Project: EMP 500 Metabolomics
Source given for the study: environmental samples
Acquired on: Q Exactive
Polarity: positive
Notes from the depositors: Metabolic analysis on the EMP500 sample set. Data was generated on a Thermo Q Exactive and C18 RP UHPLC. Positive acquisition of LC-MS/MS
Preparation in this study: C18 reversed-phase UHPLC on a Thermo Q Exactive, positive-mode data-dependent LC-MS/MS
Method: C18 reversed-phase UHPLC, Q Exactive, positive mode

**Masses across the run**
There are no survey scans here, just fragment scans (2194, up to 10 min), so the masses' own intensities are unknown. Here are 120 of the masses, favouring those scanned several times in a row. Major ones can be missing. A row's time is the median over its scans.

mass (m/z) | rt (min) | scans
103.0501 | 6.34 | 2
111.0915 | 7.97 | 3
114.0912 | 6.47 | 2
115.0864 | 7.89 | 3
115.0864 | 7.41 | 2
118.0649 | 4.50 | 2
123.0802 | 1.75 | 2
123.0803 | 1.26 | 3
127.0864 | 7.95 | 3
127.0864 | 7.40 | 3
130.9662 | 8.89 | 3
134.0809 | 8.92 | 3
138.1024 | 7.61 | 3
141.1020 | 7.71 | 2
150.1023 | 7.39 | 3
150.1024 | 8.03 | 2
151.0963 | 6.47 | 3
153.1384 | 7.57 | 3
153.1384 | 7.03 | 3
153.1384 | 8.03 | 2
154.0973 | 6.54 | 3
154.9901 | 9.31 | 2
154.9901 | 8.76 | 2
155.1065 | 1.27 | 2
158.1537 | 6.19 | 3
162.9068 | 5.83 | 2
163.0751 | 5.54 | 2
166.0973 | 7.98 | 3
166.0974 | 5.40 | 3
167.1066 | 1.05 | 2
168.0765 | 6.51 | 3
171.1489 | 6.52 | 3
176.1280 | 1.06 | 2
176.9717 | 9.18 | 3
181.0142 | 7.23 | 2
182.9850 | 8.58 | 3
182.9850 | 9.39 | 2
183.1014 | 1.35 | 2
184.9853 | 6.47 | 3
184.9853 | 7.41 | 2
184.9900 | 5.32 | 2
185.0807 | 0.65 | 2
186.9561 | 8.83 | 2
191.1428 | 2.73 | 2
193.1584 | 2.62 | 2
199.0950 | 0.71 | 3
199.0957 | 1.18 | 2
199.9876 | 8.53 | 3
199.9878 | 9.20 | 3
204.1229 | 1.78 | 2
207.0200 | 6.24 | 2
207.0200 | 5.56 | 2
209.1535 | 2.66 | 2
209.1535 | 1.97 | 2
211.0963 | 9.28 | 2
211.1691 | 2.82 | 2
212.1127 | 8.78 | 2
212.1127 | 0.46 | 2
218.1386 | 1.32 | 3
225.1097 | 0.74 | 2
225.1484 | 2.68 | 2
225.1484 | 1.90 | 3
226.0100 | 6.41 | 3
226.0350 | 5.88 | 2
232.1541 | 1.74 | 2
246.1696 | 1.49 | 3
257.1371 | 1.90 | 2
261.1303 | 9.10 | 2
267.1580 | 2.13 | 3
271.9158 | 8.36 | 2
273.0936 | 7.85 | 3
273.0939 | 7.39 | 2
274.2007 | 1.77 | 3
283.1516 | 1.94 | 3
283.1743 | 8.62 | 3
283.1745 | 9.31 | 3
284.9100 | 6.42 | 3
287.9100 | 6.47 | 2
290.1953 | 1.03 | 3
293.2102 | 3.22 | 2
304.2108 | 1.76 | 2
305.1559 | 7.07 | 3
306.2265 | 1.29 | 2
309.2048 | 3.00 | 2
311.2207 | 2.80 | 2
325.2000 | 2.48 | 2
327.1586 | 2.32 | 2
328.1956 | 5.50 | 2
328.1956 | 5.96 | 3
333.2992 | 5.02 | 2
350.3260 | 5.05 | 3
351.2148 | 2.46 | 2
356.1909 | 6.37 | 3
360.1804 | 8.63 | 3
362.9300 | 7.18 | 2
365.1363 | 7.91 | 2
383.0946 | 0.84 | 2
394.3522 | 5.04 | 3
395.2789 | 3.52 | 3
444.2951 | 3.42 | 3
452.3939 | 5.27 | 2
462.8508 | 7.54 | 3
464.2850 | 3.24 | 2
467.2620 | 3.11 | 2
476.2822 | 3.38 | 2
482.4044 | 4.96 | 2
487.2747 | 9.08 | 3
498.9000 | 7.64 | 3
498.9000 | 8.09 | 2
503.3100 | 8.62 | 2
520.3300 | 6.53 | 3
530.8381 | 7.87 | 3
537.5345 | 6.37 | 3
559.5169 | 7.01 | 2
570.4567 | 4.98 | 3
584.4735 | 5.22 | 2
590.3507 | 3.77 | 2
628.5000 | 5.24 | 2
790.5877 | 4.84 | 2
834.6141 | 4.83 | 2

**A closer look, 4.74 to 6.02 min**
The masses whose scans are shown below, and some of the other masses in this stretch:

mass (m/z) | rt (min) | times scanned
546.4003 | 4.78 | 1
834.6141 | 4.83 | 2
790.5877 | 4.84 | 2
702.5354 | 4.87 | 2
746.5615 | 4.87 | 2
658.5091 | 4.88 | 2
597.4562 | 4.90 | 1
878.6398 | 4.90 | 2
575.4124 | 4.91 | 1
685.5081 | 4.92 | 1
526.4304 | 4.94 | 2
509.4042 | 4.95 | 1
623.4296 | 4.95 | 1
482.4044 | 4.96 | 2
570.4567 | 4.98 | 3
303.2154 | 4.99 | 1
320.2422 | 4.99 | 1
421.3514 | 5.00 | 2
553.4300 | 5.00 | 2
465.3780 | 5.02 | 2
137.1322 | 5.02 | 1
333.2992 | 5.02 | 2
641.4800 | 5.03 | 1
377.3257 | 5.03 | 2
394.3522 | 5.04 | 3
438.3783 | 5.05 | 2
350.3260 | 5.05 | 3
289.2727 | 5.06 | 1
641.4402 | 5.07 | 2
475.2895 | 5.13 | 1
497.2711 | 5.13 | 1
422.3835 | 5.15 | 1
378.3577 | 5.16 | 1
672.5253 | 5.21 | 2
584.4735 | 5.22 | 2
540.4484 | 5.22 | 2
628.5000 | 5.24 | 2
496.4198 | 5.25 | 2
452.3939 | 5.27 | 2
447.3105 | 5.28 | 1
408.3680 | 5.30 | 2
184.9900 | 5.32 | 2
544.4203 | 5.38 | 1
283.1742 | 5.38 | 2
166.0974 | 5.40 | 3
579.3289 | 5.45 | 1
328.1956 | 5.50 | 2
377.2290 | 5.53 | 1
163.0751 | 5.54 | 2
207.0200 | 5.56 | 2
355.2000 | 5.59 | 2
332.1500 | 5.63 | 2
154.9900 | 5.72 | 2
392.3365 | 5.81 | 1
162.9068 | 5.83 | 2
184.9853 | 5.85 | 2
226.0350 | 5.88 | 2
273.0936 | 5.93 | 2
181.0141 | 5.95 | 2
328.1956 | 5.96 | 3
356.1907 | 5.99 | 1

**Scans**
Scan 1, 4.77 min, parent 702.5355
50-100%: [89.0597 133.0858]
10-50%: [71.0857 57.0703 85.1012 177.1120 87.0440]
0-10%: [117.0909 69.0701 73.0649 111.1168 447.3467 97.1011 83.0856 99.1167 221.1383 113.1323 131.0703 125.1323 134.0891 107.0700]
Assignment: Ion C35H76NO12+, likely [M+NH4]+ of C35H72O12; structure open.

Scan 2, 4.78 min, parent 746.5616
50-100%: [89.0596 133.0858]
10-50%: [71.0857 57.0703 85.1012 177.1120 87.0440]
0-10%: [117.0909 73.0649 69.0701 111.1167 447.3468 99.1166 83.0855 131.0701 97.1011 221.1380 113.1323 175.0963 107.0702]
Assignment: Assigned product ions: 133.0858 C6H13O3+, 89.0596 C4H9O2+. Ion C37H80NO13+, likely [M+NH4]+ of C37H76O13; structure open. Class: Organooxygen compounds.

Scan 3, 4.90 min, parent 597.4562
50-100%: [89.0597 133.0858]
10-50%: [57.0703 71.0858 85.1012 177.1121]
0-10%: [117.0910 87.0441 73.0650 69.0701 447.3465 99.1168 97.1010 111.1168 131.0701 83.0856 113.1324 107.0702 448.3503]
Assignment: Ion C31H65O10+, likely [M+H]+ of C31H64O10; structure open.
Chance of each structure for C31H64O10 [M+H]+:
0.29 CCCCCCCCCCCCCOCCOCCOCCOCCOCCOCCOCCOCCOCCO
0.06 CC(C)CCCCCCCCCCOCCOCCOCCOCCOCCOCCOCCOCCOCCO
0.03 CCCCCCCCCCC(C)COCCOCCOCCOCCOCCOCCOCCOCCOCCO
0.62 none of these

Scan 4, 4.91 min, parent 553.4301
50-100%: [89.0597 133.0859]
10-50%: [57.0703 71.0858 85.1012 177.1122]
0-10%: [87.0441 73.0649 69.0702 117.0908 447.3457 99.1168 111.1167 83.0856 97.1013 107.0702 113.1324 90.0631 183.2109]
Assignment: Assigned product ions: 133.0859 C6H13O3+, 89.0597 C4H9O2+, 57.0703 C4H9+. Ion C29H61O9+, likely [M+H]+ of C29H60O9; structure open.
Chance of each structure for C29H60O9 [M+H]+:
0.27 CCCCCCCCCCCCCOCCOCCOCCOCCOCCOCCOCCOCCO
0.03 CCCCCCC(C)CCCCCOCCOCCOCCOCCOCCOCCOCCOCCO (in silico)
0.70 none of these

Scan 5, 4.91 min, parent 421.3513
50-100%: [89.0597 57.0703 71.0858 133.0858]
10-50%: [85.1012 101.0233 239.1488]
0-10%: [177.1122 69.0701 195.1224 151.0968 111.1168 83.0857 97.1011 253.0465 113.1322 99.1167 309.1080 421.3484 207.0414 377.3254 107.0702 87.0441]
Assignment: Ion C23H49O6+, likely [M+H]+ of C23H48O6; structure open.
Chance of each structure for C23H48O6 [M+H]+:
0.48 2-[2-[2-[2-(2-tridecoxyethoxy)ethoxy]ethoxy]ethoxy]ethanol, CCCCCCCCCCCCCOCCOCCOCCOCCOCCO
0.52 none of these

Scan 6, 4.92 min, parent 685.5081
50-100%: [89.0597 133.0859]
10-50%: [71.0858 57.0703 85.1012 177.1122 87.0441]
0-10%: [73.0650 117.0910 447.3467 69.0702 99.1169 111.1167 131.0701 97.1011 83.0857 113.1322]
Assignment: Appears at about the same time as scan 1, and together they fit one molecule, C35H72O12, as [M+NH4]+ there and [M+H]+ here. That would make the ion C35H73O12+.

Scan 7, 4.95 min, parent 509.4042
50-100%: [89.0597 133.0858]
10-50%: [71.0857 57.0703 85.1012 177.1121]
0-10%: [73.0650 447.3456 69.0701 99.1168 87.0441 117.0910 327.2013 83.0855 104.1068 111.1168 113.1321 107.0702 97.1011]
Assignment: Assigned ions: 71.0857 C5H11+, 57.0703 C4H9+. Ion C27H57O8+, likely [M+H]+ of C27H56O8; structure open.

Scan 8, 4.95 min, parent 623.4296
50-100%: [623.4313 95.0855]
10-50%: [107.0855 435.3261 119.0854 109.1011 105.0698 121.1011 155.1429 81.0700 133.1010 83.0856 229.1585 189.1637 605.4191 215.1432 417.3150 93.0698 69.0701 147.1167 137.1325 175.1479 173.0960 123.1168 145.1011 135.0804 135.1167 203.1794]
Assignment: Assigned ions: 435.3261 C30H43O2+, 107.0855 C8H11+, 95.0855 C7H11+. The ion is C39H59O6+.

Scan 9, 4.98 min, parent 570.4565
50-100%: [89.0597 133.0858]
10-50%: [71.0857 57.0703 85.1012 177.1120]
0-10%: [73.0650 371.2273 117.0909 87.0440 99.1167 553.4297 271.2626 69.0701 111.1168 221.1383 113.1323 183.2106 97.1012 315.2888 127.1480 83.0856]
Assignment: Appears at about the same time as scan 4, and the two masses fit one molecule, C29H60O9, as [M+H]+ there and [M+NH4]+ here. Tentatively CCCCCCCCCCCCCOCCOCCOCCOCCOCCOCCOCCOCCO or a related isomer (C29H60O9, [M+NH4]+).
Chance of each structure for C29H60O9 [M+NH4]+:
0.41 CCCCCCCCCCCCCOCCOCCOCCOCCOCCOCCOCCOCCO
0.10 CC(C)CCCCCCCCCCOCCOCCOCCOCCOCCOCCOCCOCCO
0.49 none of these

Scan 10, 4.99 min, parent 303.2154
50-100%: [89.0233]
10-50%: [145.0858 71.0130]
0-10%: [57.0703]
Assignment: [M+H]+ of C16H30O5; best candidate, uncertain: dibutyl 2-butoxybutanedioate, CCCCOC(=O)CC(OCCCC)C(=O)OCCCC.
Chance of each structure for C16H30O5 [M+H]+:
0.60 dibutyl 2-butoxybutanedioate, CCCCOC(=O)CC(OCCCC)C(=O)OCCCC
0.09 bis(2-methylpropyl) 2-(2-methylpropoxy)butanedioate, CC(C)COC(=O)CC(OCC(C)C)C(=O)OCC(C)C
0.31 none of these

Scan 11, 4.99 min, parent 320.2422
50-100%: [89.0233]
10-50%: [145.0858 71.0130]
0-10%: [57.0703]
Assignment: Comes out with scan 10, and the two masses fit one molecule, C16H30O5, as [M+H]+ there and [M+NH4]+ here. That would make the ion C16H34NO5+.

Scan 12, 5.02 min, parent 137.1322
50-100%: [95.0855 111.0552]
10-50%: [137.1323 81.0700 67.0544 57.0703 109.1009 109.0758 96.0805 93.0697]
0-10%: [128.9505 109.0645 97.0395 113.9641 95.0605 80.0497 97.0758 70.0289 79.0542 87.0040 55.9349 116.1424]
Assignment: The ion is C10H17+.

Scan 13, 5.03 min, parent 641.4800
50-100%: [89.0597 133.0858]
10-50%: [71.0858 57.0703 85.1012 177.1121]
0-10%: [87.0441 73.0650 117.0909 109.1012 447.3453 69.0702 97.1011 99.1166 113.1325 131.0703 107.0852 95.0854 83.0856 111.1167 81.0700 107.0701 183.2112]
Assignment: Ion C33H69O11+, likely [M+H]+ of C33H68O11; structure open.

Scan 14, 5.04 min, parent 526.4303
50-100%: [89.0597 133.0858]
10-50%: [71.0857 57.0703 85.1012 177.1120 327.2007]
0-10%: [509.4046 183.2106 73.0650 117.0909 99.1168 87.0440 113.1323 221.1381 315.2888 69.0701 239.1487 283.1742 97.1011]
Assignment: Comes out with scan 7, and together they fit one molecule, C27H56O8, as [M+H]+ there and [M+NH4]+ here. Assigned ions: 71.0857 C5H11+, 57.0703 C4H9+. Tentatively CCCCCCCCCCCCCOCCOCCOCCOCCOCCOCCOCCO or a related isomer (C27H56O8, [M+NH4]+). Class: Organooxygen compounds.

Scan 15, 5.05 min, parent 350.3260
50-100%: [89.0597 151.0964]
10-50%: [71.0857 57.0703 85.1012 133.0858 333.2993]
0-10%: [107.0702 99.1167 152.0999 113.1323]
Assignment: Neutral losses: NH3 to 333.2993. Assigned ions: 151.0964 C6H15O4+, 71.0857 C5H11+, 57.0703 C4H9+. Tentatively 2-[2-(2-tridecoxyethoxy)ethoxy]ethanol, CCCCCCCCCCCCCOCCOCCOCCO or a related isomer (C19H40O4, [M+NH4]+).

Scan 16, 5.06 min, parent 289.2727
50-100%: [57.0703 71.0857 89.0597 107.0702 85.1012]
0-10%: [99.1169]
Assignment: Ion C17H37O3+, likely [M+H]+ of C17H36O3; structure open. Class: Organooxygen compounds.
Chance of each structure for C17H36O3 [M+H]+:
0.27 2-(2-tridecoxyethoxy)ethanol, CCCCCCCCCCCCCOCCOCCO
0.73 none of these

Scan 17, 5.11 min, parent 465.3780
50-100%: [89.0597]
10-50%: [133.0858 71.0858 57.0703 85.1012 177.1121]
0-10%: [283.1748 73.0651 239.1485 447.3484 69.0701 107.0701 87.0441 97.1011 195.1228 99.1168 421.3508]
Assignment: Ion C25H53O7+, likely [M+H]+ of C25H52O7; structure open.

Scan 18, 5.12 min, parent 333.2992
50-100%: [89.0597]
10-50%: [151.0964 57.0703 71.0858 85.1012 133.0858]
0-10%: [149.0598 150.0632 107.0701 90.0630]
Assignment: Comes out with scan 15, and the two masses fit one molecule, C19H40O4, as [M+NH4]+ there and [M+H]+ here. So this ion is probably C19H41O4+.

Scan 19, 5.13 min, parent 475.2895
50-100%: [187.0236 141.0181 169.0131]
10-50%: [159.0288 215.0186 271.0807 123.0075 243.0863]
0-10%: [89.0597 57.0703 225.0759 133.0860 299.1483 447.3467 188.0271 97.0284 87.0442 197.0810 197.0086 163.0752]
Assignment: Ion C24H43O9+, likely [M+H]+ of C24H42O9; structure open.

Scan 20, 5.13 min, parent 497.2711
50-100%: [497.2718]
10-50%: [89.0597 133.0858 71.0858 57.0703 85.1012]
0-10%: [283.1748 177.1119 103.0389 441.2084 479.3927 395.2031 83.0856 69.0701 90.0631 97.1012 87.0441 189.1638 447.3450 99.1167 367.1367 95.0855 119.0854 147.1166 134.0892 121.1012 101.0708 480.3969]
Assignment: Elutes with scan 19, and together they fit one molecule, C24H42O9, as [M+H]+ there and [M+Na]+ here. The ion is then C24H42NaO9+.

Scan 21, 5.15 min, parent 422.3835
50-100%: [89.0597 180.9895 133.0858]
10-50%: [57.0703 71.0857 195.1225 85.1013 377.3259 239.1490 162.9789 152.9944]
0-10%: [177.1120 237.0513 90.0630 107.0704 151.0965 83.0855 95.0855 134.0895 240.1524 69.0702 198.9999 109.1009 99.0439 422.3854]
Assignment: Ion C23H52NO5+, likely [M+NH4]+ of C23H48O5; structure open. Class: Organooxygen compounds.
Chance of each structure for C23H48O5 [M+NH4]+:
0.59 2-[2-[2-(2-pentadecoxyethoxy)ethoxy]ethoxy]ethanol, CCCCCCCCCCCCCCCOCCOCCOCCOCCO
0.41 none of these

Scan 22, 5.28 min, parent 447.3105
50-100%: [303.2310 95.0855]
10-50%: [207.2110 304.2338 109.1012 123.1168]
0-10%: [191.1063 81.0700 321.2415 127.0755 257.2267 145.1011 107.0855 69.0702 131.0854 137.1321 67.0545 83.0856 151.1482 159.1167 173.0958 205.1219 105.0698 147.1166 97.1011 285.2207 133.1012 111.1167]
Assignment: Fragments: 303.2310 C20H31O2+, 207.2110 C15H27+, 95.0855 C7H11+. The ion is C27H43O5+.
Chance of each structure for C27H42O5 [M+H]+:
0.19 CC(C)CCCC(C)C1CCC2C(=CC(=O)OC3(C)CCC(O)CC3=O)C(=O)CCC21C
0.81 none of these

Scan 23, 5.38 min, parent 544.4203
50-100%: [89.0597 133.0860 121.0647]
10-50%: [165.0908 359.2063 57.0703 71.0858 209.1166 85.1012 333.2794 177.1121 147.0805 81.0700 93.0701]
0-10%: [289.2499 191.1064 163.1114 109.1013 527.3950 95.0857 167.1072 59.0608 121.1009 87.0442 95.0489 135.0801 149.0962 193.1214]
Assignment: The ion is C30H58NO7+. Class: Benzene and substituted derivatives.

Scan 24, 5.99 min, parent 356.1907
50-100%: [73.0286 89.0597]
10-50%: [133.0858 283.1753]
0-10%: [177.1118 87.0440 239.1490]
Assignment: Fragments: 133.0858 C6H13O3+, 89.0597 C4H9O2+, 73.0286 C3H5O2+. Ion C14H30NO9+, likely [M+NH4]+ of C14H26O9; structure open.
Chance of each structure for C14H26O9 [M+NH4]+:
0.34 O=C(O)CCOCCOCCOCCOCCOCCC(=O)O
0.06 O=COCCOCCOCCOCCOCCOCCOC=O (in silico)
0.60 none of these

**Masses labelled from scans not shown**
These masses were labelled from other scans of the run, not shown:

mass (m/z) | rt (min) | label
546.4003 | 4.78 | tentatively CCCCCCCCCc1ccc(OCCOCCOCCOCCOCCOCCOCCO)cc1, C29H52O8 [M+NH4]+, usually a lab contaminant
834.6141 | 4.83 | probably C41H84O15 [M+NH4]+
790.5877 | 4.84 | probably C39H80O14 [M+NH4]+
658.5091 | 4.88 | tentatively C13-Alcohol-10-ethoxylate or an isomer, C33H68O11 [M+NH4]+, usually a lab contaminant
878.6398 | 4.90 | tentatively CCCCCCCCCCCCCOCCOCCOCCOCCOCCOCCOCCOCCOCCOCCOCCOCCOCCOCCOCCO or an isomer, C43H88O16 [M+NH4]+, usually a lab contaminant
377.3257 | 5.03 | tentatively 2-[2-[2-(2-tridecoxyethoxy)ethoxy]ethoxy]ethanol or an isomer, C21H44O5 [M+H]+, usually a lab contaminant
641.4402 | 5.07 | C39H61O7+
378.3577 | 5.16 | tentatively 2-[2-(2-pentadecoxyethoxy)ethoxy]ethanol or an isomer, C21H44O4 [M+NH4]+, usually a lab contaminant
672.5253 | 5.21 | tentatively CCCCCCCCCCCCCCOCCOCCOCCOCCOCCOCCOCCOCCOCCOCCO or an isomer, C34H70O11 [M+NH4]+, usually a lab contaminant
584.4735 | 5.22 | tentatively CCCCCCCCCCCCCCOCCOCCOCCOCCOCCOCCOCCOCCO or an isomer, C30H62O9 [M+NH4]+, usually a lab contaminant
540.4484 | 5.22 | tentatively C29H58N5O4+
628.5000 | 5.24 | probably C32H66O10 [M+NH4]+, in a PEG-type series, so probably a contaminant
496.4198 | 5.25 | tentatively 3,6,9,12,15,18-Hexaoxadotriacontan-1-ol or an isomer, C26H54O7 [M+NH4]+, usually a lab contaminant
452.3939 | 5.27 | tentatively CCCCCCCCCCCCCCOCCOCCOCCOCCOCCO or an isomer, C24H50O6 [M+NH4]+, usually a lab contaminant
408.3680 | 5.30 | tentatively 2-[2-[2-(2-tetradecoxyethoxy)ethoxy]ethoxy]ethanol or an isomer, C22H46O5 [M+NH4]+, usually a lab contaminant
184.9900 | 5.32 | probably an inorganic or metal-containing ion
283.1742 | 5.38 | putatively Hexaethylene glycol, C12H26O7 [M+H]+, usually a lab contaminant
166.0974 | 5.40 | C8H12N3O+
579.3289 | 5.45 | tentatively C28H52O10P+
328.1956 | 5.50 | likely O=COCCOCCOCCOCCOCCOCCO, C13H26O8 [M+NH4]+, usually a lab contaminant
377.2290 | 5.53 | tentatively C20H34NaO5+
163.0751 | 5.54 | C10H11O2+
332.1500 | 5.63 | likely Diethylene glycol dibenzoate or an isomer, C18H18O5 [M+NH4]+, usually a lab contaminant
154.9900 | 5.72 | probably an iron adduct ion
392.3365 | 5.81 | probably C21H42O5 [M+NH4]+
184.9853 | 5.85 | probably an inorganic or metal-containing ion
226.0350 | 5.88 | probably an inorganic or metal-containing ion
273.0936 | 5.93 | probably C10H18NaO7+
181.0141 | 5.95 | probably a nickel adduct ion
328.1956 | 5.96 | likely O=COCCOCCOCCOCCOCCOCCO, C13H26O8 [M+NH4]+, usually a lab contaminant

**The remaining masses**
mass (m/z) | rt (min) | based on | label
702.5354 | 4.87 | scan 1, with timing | probably [M+NH4]+ of the molecule that gives 685.5081 (C35H72O12)
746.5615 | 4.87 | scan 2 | probably C37H76O13 [M+NH4]+
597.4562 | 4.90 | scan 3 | probably C31H64O10 [M+H]+, in a PEG-type series, so probably a contaminant
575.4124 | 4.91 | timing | probably [M+Na]+ of the molecule that gives 570.4567 (tentatively CCCCCCCCCCCCCOCCOCCOCCOCCOCCOCCOCCOCCO or an isomer), usually a lab contaminant
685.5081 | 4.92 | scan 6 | probably C35H72O12 [M+H]+
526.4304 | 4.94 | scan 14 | tentatively CCCCCCCCCCCCCOCCOCCOCCOCCOCCOCCOCCO or an isomer, C27H56O8 [M+NH4]+, usually a lab contaminant
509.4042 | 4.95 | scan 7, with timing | probably [M+H]+ of the molecule that gives 526.4304 (tentatively CCCCCCCCCCCCCOCCOCCOCCOCCOCCOCCOCCO or an isomer), usually a lab contaminant
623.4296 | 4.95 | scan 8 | C39H59O6+
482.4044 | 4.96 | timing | probably [M+NH4]+ of the molecule that gives 465.3780 (C25H52O7), in a PEG-type series, so probably a contaminant
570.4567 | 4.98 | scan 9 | tentatively CCCCCCCCCCCCCOCCOCCOCCOCCOCCOCCOCCOCCO or an isomer, C29H60O9 [M+NH4]+, usually a lab contaminant
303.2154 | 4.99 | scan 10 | tentatively dibutyl 2-butoxybutanedioate, C16H30O5 [M+H]+, usually a lab contaminant
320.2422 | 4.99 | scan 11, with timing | probably [M+NH4]+ of the molecule that gives 303.2154 (tentatively dibutyl 2-butoxybutanedioate), usually a lab contaminant
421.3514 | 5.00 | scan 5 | probably C23H48O6 [M+H]+, in a PEG-type series, so probably a contaminant
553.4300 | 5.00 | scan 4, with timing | probably [M+H]+ of the molecule that gives 570.4567 (tentatively CCCCCCCCCCCCCOCCOCCOCCOCCOCCOCCOCCOCCO or an isomer), usually a lab contaminant
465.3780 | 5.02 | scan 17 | probably C25H52O7 [M+H]+, in a PEG-type series, so probably a contaminant
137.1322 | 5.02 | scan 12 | C10H17+
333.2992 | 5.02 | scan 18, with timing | probably [M+H]+ of the molecule that gives 350.3260 (tentatively 2-[2-(2-tridecoxyethoxy)ethoxy]ethanol or an isomer), usually a lab contaminant
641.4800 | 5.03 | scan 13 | probably C33H68O11 [M+H]+
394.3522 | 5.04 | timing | probably [M+NH4]+ of the molecule that gives 377.3257 (C21H44O5), usually a lab contaminant
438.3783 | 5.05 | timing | probably [M+NH4]+ of the molecule that gives 421.3514 (C23H48O6), in a PEG-type series, so probably a contaminant
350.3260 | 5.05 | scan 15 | tentatively 2-[2-(2-tridecoxyethoxy)ethoxy]ethanol or an isomer, C19H40O4 [M+NH4]+, usually a lab contaminant
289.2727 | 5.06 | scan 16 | probably C17H36O3 [M+H]+, in a PEG-type series, so probably a contaminant
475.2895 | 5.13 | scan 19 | probably C24H42O9 [M+H]+
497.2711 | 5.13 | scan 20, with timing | probably [M+Na]+ of the molecule that gives 475.2895 (C24H42O9)
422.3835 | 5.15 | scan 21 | probably C23H48O5 [M+NH4]+
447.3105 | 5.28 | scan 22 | C27H43O5+
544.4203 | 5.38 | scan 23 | C30H58NO7+
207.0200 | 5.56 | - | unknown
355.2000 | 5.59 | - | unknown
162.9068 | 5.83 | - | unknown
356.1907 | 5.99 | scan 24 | probably C14H26O9 [M+NH4]+

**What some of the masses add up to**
- At 4.92 min, 2 masses probably come from one molecule, C35H72O12: 685.5081 [M+H]+ and 702.5354 [M+NH4]+.
- At 4.94 min, 2 masses probably come from one molecule, tentatively CCCCCCCCCCCCCOCCOCCOCCOCCOCCOCCOCCO or an isomer (C27H56O8), usually a lab contaminant: 526.4304 [M+NH4]+ and 509.4042 [M+H]+.
- At 4.98 min, 3 masses probably come from one molecule, tentatively CCCCCCCCCCCCCOCCOCCOCCOCCOCCOCCOCCOCCO or an isomer (C29H60O9), usually a lab contaminant: 570.4567 [M+NH4]+, 553.4300 [M+H]+ and 575.4124 [M+Na]+.
- At 4.99 min, 2 masses probably come from one molecule, tentatively dibutyl 2-butoxybutanedioate (C16H30O5), usually a lab contaminant: 303.2154 [M+H]+ and 320.2422 [M+NH4]+.
- At 5.00 min, 2 masses probably come from one molecule, C23H48O6, in a PEG-type series, so probably a contaminant: 421.3514 [M+H]+ and 438.3783 [M+NH4]+.
- At 5.02 min, 2 masses probably come from one molecule, C25H52O7, in a PEG-type series, so probably a contaminant: 465.3780 [M+H]+ and 482.4044 [M+NH4]+.
- At 5.03 min, 2 masses probably come from one molecule, tentatively 2-[2-[2-(2-tridecoxyethoxy)ethoxy]ethoxy]ethanol or an isomer (C21H44O5), usually a lab contaminant: 377.3257 [M+H]+ and 394.3522 [M+NH4]+.
- At 5.05 min, 2 masses probably come from one molecule, tentatively 2-[2-(2-tridecoxyethoxy)ethoxy]ethanol or an isomer (C19H40O4), usually a lab contaminant: 350.3260 [M+NH4]+ and 333.2992 [M+H]+.
- At 5.13 min, 2 masses probably come from one molecule, C24H42O9: 475.2895 [M+H]+ and 497.2711 [M+Na]+.